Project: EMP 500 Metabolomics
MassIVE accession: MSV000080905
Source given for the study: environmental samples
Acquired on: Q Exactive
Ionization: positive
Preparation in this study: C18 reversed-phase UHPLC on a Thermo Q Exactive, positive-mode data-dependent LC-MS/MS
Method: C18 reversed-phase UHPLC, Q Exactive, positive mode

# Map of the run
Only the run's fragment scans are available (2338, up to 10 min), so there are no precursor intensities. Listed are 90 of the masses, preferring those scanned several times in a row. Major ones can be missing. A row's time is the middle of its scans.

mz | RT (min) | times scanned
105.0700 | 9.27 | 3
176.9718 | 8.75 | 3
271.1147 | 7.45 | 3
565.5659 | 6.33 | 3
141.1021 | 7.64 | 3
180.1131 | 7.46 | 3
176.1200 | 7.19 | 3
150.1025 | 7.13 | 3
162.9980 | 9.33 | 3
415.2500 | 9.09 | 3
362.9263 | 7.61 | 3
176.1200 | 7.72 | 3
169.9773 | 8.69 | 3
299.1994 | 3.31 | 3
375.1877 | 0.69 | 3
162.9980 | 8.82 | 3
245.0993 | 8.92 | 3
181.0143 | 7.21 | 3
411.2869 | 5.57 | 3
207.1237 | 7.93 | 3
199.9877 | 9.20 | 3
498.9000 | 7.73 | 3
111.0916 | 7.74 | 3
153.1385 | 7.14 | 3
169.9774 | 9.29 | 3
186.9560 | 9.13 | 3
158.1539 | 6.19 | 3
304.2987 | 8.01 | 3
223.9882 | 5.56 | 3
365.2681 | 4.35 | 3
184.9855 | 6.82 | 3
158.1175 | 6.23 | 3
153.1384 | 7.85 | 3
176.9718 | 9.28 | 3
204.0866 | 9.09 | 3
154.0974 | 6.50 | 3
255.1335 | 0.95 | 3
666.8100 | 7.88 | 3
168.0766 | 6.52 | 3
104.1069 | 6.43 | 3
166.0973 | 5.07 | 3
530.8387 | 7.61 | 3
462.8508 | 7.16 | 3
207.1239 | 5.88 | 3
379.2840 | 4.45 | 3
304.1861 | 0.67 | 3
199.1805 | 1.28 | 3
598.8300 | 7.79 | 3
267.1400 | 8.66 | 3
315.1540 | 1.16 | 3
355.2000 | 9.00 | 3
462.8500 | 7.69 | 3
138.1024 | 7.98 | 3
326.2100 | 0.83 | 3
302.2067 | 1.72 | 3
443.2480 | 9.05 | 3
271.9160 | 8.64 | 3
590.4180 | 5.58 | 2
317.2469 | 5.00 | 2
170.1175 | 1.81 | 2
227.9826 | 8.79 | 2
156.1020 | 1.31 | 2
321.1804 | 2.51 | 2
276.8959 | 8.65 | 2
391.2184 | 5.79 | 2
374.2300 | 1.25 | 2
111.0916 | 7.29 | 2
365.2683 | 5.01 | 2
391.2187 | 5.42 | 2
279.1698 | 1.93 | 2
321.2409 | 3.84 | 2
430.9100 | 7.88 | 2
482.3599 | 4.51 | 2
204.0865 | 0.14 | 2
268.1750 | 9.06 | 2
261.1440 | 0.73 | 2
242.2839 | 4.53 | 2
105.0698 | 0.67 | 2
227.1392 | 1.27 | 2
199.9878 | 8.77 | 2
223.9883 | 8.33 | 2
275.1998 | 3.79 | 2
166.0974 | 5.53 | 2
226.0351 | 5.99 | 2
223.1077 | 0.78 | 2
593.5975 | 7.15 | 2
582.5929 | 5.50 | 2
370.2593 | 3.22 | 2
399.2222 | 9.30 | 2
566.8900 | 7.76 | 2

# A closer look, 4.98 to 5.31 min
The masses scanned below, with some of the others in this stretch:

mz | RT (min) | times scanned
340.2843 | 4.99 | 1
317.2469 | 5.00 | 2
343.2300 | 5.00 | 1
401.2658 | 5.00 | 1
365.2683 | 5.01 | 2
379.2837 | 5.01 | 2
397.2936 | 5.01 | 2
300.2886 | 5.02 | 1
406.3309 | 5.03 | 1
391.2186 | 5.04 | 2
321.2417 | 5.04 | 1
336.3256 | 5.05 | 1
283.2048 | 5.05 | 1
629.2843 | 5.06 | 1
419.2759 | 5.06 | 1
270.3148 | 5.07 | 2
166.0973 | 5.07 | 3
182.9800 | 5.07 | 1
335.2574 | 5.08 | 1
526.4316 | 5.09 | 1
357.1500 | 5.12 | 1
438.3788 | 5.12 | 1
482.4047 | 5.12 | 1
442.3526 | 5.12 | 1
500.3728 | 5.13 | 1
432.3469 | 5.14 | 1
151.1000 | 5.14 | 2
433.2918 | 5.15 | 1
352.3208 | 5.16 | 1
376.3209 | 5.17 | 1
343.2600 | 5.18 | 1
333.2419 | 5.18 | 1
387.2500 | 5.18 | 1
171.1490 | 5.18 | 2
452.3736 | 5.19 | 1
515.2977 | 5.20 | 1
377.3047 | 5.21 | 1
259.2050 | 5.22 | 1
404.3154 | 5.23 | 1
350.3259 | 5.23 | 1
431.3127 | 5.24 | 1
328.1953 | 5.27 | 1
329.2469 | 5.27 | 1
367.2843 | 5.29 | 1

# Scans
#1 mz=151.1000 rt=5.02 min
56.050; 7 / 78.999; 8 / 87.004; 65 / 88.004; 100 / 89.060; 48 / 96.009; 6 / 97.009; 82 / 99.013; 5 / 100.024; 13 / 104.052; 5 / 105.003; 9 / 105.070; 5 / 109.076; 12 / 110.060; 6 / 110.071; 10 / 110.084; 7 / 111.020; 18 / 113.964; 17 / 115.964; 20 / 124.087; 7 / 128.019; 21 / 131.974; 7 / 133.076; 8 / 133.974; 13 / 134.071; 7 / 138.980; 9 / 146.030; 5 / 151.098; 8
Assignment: By mass alone: 110.060 C6H8NO+, 56.050 C3H6N+. No confident formula. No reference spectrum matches.

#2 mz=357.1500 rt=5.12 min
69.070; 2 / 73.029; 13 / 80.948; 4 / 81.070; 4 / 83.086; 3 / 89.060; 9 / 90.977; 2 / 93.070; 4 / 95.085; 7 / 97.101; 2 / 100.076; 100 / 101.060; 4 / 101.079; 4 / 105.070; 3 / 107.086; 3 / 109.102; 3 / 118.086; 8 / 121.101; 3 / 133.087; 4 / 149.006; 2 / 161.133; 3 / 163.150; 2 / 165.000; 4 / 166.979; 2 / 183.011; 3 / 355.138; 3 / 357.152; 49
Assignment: Probably not a sample metabolite as such: iron adduct ion, FeC17H32NOCl+. A better scan would help confirm this.

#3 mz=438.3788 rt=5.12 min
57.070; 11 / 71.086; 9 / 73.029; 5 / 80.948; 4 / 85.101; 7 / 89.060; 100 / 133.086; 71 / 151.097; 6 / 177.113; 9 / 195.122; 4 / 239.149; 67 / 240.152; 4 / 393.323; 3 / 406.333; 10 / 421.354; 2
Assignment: Ion C23H52NO6+, likely [M+NH4]+ of C23H48O6; structure open. Class: Organooxygen compounds.
Assigned peaks: 239.149 C10H23O6+ | 195.122 C8H19O5+ | 151.097 C6H15O4+ | 85.101 C6H13+ | 73.029 C3H5O2+ | 71.086 C5H11+ | 57.070 C4H9+
Candidates for C23H48O6 [M+NH4]+, with the chance of each: 2-[2-[2-[2-(2-tridecoxyethoxy)ethoxy]ethoxy]ethoxy]ethanol, CCCCCCCCCCCCCOCCOCCOCCOCCOCCO, p=0.13 | CCCCCCCCCCCC(C)OCCOCCOCCOCCOCCO (in silico), p=0.08 | CCCCCCCC(CCCCC)OCCOCCOCCOCCOCCO, p=0.03 | not listed, p=0.76

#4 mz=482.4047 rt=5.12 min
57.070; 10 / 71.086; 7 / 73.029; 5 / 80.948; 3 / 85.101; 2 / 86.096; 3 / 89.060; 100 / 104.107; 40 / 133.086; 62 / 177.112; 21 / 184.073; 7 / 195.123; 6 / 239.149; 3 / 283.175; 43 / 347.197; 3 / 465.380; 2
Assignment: Best ion formula, uncertain: C25H56NO7+.
Assigned peaks: 283.175 C12H27O7+ | 195.123 C8H19O5+ | 73.029 C3H5O2+ | 71.086 C5H11+ | 57.070 C4H9+

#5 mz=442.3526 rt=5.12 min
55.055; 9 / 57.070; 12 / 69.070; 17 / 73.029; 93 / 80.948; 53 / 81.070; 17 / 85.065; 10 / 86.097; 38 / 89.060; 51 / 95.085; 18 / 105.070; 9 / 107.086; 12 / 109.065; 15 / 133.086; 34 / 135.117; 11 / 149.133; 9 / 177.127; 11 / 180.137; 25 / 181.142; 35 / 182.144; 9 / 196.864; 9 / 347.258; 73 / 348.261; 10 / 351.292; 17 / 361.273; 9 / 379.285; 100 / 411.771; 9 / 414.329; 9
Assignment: Best ion formula, uncertain: C25H48NO5+.
Assigned peaks: 379.285 C23H39O4+ | 361.273 C23H37O3+ | 351.292 C25H37N+• | 347.258 C22H35O3+ | 180.137 C11H18NO+ | 177.127 C12H17O+ | 149.133 C11H17+ | 135.117 C10H15+ | 109.065 C7H9O+ | 107.086 C8H11+ | 105.070 C8H9+ | 95.085 C7H11+ | 86.097 C5H12N+ | 85.065 C5H9O+ | 81.070 C6H9+ | 73.029 C3H5O2+ | 69.070 C5H9+ | 57.070 C4H9+ | 55.055 C4H7+

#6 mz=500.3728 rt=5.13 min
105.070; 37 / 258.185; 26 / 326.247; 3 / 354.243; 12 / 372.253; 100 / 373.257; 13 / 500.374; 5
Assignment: Best ion formula, uncertain: C31H50NO4+.
Assigned peaks: 500.374 C31H50NO4+ (precursor) | 372.253 C23H34NO3+ | 354.243 C23H32NO2+ | 258.185 C17H24NO+ | 105.070 C8H9+

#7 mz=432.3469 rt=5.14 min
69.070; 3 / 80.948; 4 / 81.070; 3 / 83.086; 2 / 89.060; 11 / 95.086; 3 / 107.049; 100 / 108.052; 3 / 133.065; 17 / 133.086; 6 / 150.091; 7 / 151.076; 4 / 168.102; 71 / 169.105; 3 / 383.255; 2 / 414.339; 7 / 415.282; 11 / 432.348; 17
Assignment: Tentatively CCCCCCCCC=CCCCCCCCC(=O)NC(CO)Cc1ccc(O)cc1 or a related isomer (C27H45NO3, [M+H]+).
Assigned peaks: 432.348 C27H46NO3+ (precursor) | 414.339 C27H44NO2+ (H2O lost) | 168.102 C9H14NO2+ | 150.091 C9H12NO+ | 133.065 C9H9O+ | 107.049 C7H7O+

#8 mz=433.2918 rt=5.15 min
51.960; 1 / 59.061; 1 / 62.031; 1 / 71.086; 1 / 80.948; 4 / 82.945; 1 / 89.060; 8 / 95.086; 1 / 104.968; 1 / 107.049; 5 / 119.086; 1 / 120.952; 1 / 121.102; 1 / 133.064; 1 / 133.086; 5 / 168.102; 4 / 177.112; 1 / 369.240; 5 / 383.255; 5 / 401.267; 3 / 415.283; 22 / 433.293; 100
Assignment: Ion C24H42NaO5+, likely [M+Na]+ of C24H42O5; structure open.
Assigned peaks: 433.293 C24H42NaO5+ (precursor) | 415.283 C24H40NaO4+ (H2O lost) | 401.267 C23H38NaO4+ (CH4O lost) | 133.064 C9H9O+ | 119.086 C9H11+ | 107.049 C7H7O+ | 95.086 C7H11+

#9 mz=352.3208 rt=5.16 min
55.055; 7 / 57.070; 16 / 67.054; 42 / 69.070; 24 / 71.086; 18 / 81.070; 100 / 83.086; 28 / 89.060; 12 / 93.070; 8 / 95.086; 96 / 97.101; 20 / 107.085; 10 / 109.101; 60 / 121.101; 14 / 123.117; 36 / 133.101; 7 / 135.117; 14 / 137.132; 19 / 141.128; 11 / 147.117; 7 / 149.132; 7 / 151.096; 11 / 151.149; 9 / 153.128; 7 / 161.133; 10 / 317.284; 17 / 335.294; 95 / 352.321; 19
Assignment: A weak lead: FA 22:3, C22H38O2, [M+NH4]+.
Assigned peaks: 352.321 C22H42NO2+ (precursor) | 335.294 C22H39O2+ (NH3 lost) | 317.284 C22H37O+ (H2O + NH3 lost) | 161.133 C12H17+ | 153.128 C10H17O+ | 151.149 C11H19+ | 149.132 C11H17+ | 147.117 C11H15+ | 141.128 C9H17O+ | 137.132 C10H17+ | 135.117 C10H15+ | 133.101 C10H13+ | 123.117 C9H15+ | 121.101 C9H13+ | 109.101 C8H13+ | 107.085 C8H11+ | 97.101 C7H13+ | 95.086 C7H11+ | 93.070 C7H9+ | 83.086 C6H11+ | 81.070 C6H9+ | 71.086 C5H11+ | 69.070 C5H9+ | 67.054 C5H7+ | 57.070 C4H9+ | 55.055 C4H7+

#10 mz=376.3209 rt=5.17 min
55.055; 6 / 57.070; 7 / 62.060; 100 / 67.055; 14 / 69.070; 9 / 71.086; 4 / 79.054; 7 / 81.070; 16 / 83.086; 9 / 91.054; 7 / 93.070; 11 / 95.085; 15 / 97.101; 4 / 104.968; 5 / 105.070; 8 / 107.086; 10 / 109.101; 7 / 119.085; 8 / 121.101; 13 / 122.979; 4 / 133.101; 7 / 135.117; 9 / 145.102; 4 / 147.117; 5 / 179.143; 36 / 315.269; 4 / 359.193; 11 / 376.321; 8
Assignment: [M+H]+ of NAE 22:4, C24H41NO2 (rule-based lipid annotation).
Assigned peaks: 376.321 C24H42NO2+ (precursor) | 315.269 C22H35O+ (C2H7NO lost) | 179.143 C12H19O+ | 147.117 C11H15+ | 135.117 C10H15+ | 133.101 C10H13+ | 121.101 C9H13+ | 119.085 C9H11+ | 109.101 C8H13+ | 107.086 C8H11+ | 105.070 C8H9+ | 97.101 C7H13+ | 95.085 C7H11+ | 93.070 C7H9+ | 91.054 C7H7+ | 83.086 C6H11+ | 81.070 C6H9+ | 79.054 C6H7+ | 71.086 C5H11+ | 69.070 C5H9+ | 67.055 C5H7+ | 62.060 C2H8NO+ | 57.070 C4H9+ | 55.055 C4H7+

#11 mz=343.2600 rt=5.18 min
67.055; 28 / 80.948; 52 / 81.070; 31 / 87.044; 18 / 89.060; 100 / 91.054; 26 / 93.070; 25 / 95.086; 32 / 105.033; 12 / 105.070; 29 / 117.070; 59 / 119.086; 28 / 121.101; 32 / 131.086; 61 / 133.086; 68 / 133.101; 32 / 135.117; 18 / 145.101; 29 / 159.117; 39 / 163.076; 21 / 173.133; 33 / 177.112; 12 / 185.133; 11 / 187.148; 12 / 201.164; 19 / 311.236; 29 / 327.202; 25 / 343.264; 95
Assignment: By mass alone: 135.117 C10H15+, 133.101 C10H13+, 133.086 C6H13O3+, 131.086 C10H11+, 121.101 C9H13+, 119.086 C9H11+, 117.070 C9H9+, 105.070 C8H9+, 95.086 C7H11+, 93.070 C7H9+, 91.054 C7H7+, 89.060 C4H9O2+, 87.044 C4H7O2+, 81.070 C6H9+, 67.055 C5H7+. Often a marker: 133.086 (polyethylene glycol unit), 91.054 (benzyl or tropylium), 89.060 (polyethylene glycol unit); isomers are possible. Ranked ion formulas (unconfirmed): C18H35N2O4+ 0.08. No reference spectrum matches.

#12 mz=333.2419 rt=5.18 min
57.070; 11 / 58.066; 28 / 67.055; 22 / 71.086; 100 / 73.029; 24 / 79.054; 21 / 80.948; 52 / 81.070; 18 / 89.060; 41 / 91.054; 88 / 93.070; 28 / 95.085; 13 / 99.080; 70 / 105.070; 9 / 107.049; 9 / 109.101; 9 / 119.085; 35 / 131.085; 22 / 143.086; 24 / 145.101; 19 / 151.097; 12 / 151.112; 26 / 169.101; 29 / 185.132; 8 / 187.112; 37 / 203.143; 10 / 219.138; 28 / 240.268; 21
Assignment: Ion C21H33O3+, likely [M+H]+ of C21H32O3; structure open.
Assigned peaks: 219.138 C14H19O2+ | 203.143 C14H19O+ | 187.112 C13H15O+ | 185.132 C14H17+ | 169.101 C13H13+ | 151.112 C10H15O+ | 145.101 C11H13+ | 143.086 C11H11+ | 131.085 C10H11+ | 119.085 C9H11+ | 109.101 C8H13+ | 107.049 C7H7O+ | 105.070 C8H9+ | 99.080 C6H11O+ | 95.085 C7H11+ | 93.070 C7H9+ | 91.054 C7H7+ | 81.070 C6H9+ | 79.054 C6H7+ | 73.029 C3H5O2+ | 71.086 C5H11+ | 67.055 C5H7+ | 57.070 C4H9+

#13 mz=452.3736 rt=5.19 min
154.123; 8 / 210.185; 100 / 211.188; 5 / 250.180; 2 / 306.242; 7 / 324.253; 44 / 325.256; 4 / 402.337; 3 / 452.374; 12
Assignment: The ion is C27H50NO4+.
Assigned peaks: 452.374 C27H50NO4+ (precursor) | 324.253 C19H34NO3+ | 306.242 C19H32NO2+ | 210.185 C13H24NO+ | 154.123 C9H16NO+

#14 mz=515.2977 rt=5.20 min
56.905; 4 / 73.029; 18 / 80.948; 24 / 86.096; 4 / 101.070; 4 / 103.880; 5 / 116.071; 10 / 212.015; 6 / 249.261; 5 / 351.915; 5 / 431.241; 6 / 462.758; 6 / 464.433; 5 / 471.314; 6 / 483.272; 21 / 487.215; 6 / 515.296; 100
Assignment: Mass differences fit CH4O to 483.272. By mass alone: 116.071 C5H10NO2+, 101.070 C4H9N2O+, 86.096 C5H12N+, 73.029 C3H5O2+. Often a marker: 86.096 (leucine or isoleucine immonium); isomers are possible. No confident formula. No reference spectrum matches.

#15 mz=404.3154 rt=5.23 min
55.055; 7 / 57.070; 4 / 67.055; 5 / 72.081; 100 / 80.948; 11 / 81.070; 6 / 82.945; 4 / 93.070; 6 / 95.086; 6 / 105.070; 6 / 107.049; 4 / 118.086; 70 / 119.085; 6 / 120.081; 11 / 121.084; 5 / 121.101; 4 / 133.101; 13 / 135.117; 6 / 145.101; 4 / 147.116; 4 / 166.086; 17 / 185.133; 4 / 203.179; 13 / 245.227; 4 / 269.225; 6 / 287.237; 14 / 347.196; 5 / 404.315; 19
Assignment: Ion C25H42NO3+, likely [M+H]+ of C25H41NO3; structure open. Class: Carboxylic acids and derivatives.
Assigned peaks: 404.315 C25H42NO3+ (precursor) | 287.237 C20H31O+ | 245.227 C18H29+ | 203.179 C15H23+ | 185.133 C14H17+ | 166.086 C9H12NO2+ | 135.117 C10H15+ | 133.101 C10H13+ | 120.081 C8H10N+ | 119.085 C9H11+ | 118.086 C5H12NO2+ | 105.070 C8H9+ | 95.086 C7H11+ | 93.070 C7H9+ | 81.070 C6H9+ | 72.081 C4H10N+ | 67.055 C5H7+ | 55.055 C4H7+

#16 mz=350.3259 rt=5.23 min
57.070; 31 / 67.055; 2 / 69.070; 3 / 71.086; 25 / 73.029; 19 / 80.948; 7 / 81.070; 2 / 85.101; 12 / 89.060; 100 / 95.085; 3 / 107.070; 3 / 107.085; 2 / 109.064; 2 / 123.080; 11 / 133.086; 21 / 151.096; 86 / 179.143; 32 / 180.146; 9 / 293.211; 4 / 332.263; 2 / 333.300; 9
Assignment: Tentatively 2-[2-(2-tridecoxyethoxy)ethoxy]ethanol, CCCCCCCCCCCCCOCCOCCOCCO or a related isomer (C19H40O4, [M+NH4]+). Class: Organooxygen compounds.
Assigned peaks: 333.300 C19H41O4+ (NH3 lost) | 179.143 C12H19O+ | 151.096 C6H15O4+ | 123.080 C8H11O+ | 85.101 C6H13+ | 73.029 C3H5O2+ | 71.086 C5H11+ | 57.070 C4H9+

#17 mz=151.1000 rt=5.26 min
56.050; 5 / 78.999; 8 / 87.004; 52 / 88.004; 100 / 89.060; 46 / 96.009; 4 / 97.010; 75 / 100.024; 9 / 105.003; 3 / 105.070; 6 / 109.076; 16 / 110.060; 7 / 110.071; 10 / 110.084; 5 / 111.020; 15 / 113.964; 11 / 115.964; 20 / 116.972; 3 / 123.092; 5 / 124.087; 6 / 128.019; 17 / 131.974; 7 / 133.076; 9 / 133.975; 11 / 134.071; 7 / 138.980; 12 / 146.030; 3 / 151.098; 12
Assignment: By mass alone: 110.060 C6H8NO+, 105.070 C8H9+, 56.050 C3H6N+. No confident formula. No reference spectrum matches.

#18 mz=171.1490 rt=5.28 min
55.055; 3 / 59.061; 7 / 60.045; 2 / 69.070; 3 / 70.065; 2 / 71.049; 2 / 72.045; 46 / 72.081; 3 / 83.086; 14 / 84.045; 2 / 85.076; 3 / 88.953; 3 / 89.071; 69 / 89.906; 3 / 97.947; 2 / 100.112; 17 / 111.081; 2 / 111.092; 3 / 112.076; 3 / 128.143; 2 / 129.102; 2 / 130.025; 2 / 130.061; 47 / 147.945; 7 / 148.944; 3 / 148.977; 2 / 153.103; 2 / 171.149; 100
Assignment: Ion C9H19N2O+, likely [M+H]+ of C9H18N2O; structure open.
Assigned peaks: 171.149 C9H19N2O+ (precursor) | 112.076 C6H10NO+ (C3H9N lost) | 111.092 C6H11N2+ (C3H8O lost) | 100.112 C6H14N+ (C3H5NO lost) | 89.071 C3H9N2O+ (C6H10 lost) | 85.076 C4H9N2+ (C5H10O lost) | 83.086 C6H11+ (C3H8N2O lost) | 72.081 C4H10N+ (C5H9NO lost) | 72.045 C3H6NO+ (C6H13N lost) | 69.070 C5H9+ | 59.061 C2H7N2+
Candidates for C9H18N2O [M+H]+, with the chance of each: 3-amino-N-cyclohexylpropanamide, NCCC(=O)NC1CCCCC1, p=0.21 | 3-amino-N-(1-methylcyclopentyl)propanamide, CC1(NC(=O)CCN)CCCC1, p=0.05 | 2-amino-N-cyclohexylpropanamide, CC(N)C(=O)NC1CCCCC1, p=0.03 | 3-Cyclohexyl-1,1-dimethylurea, CN(C)C(=O)NC1CCCCC1, p=0.03 | not listed, p=0.68

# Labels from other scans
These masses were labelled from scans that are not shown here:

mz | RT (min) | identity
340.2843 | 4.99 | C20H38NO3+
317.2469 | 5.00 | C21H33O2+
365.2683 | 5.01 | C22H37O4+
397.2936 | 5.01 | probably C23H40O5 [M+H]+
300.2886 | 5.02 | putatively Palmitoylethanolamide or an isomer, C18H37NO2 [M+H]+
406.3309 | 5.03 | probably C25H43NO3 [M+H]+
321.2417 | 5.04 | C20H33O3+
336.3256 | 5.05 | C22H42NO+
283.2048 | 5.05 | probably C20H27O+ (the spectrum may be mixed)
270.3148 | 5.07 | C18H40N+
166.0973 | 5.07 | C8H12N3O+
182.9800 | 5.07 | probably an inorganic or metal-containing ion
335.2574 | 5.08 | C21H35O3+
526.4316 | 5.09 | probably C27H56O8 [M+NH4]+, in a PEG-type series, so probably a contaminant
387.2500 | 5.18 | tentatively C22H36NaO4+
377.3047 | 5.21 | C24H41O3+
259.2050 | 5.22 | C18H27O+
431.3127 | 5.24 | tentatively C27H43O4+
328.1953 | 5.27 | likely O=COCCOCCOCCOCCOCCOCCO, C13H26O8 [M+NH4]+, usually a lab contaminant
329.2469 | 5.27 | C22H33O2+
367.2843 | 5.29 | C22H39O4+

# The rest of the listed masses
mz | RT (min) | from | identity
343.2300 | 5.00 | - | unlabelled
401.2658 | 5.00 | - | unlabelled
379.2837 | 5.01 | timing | probably [M+H-H2O]+ of the molecule that gives 397.2936 (C23H40O5)
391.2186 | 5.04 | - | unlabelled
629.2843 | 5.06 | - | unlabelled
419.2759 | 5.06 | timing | probably [M+Na]+ of the molecule that gives 397.2936 (C23H40O5)
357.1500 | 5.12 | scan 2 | probably an iron adduct ion
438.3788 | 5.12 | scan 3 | probably C23H48O6 [M+NH4]+, in a PEG-type series, so probably a contaminant
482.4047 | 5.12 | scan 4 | tentatively C25H56NO7+, in a PEG-type series, so probably a contaminant
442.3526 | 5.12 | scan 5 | tentatively C25H48NO5+
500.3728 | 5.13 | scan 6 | tentatively C31H50NO4+
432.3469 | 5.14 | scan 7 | tentatively CCCCCCCCC=CCCCCCCCC(=O)NC(CO)Cc1ccc(O)cc1 or an isomer, C27H45NO3 [M+H]+
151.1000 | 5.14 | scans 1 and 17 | unlabelled
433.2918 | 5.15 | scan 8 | probably C24H42O5 [M+Na]+
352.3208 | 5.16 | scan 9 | tentatively FA 22:3, C22H38O2 [M+NH4]+
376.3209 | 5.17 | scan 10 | NAE 22:4, C24H41NO2 [M+H]+
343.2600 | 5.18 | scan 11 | unlabelled
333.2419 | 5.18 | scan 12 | probably C21H32O3 [M+H]+
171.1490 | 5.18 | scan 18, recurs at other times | probably C9H18N2O [M+H]+ (perhaps background, or a peak's tail)
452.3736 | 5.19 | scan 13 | C27H50NO4+
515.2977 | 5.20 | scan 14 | unlabelled
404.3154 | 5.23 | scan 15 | probably C25H41NO3 [M+H]+
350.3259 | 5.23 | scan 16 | tentatively 2-[2-(2-tridecoxyethoxy)ethoxy]ethanol or an isomer, C19H40O4 [M+NH4]+, usually a lab contaminant

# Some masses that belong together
- At 5.01 min, 3 masses probably come from one molecule, C23H40O5: 397.2936 [M+H]+, 419.2759 [M+Na]+ and 379.2837 [M+H-H2O]+.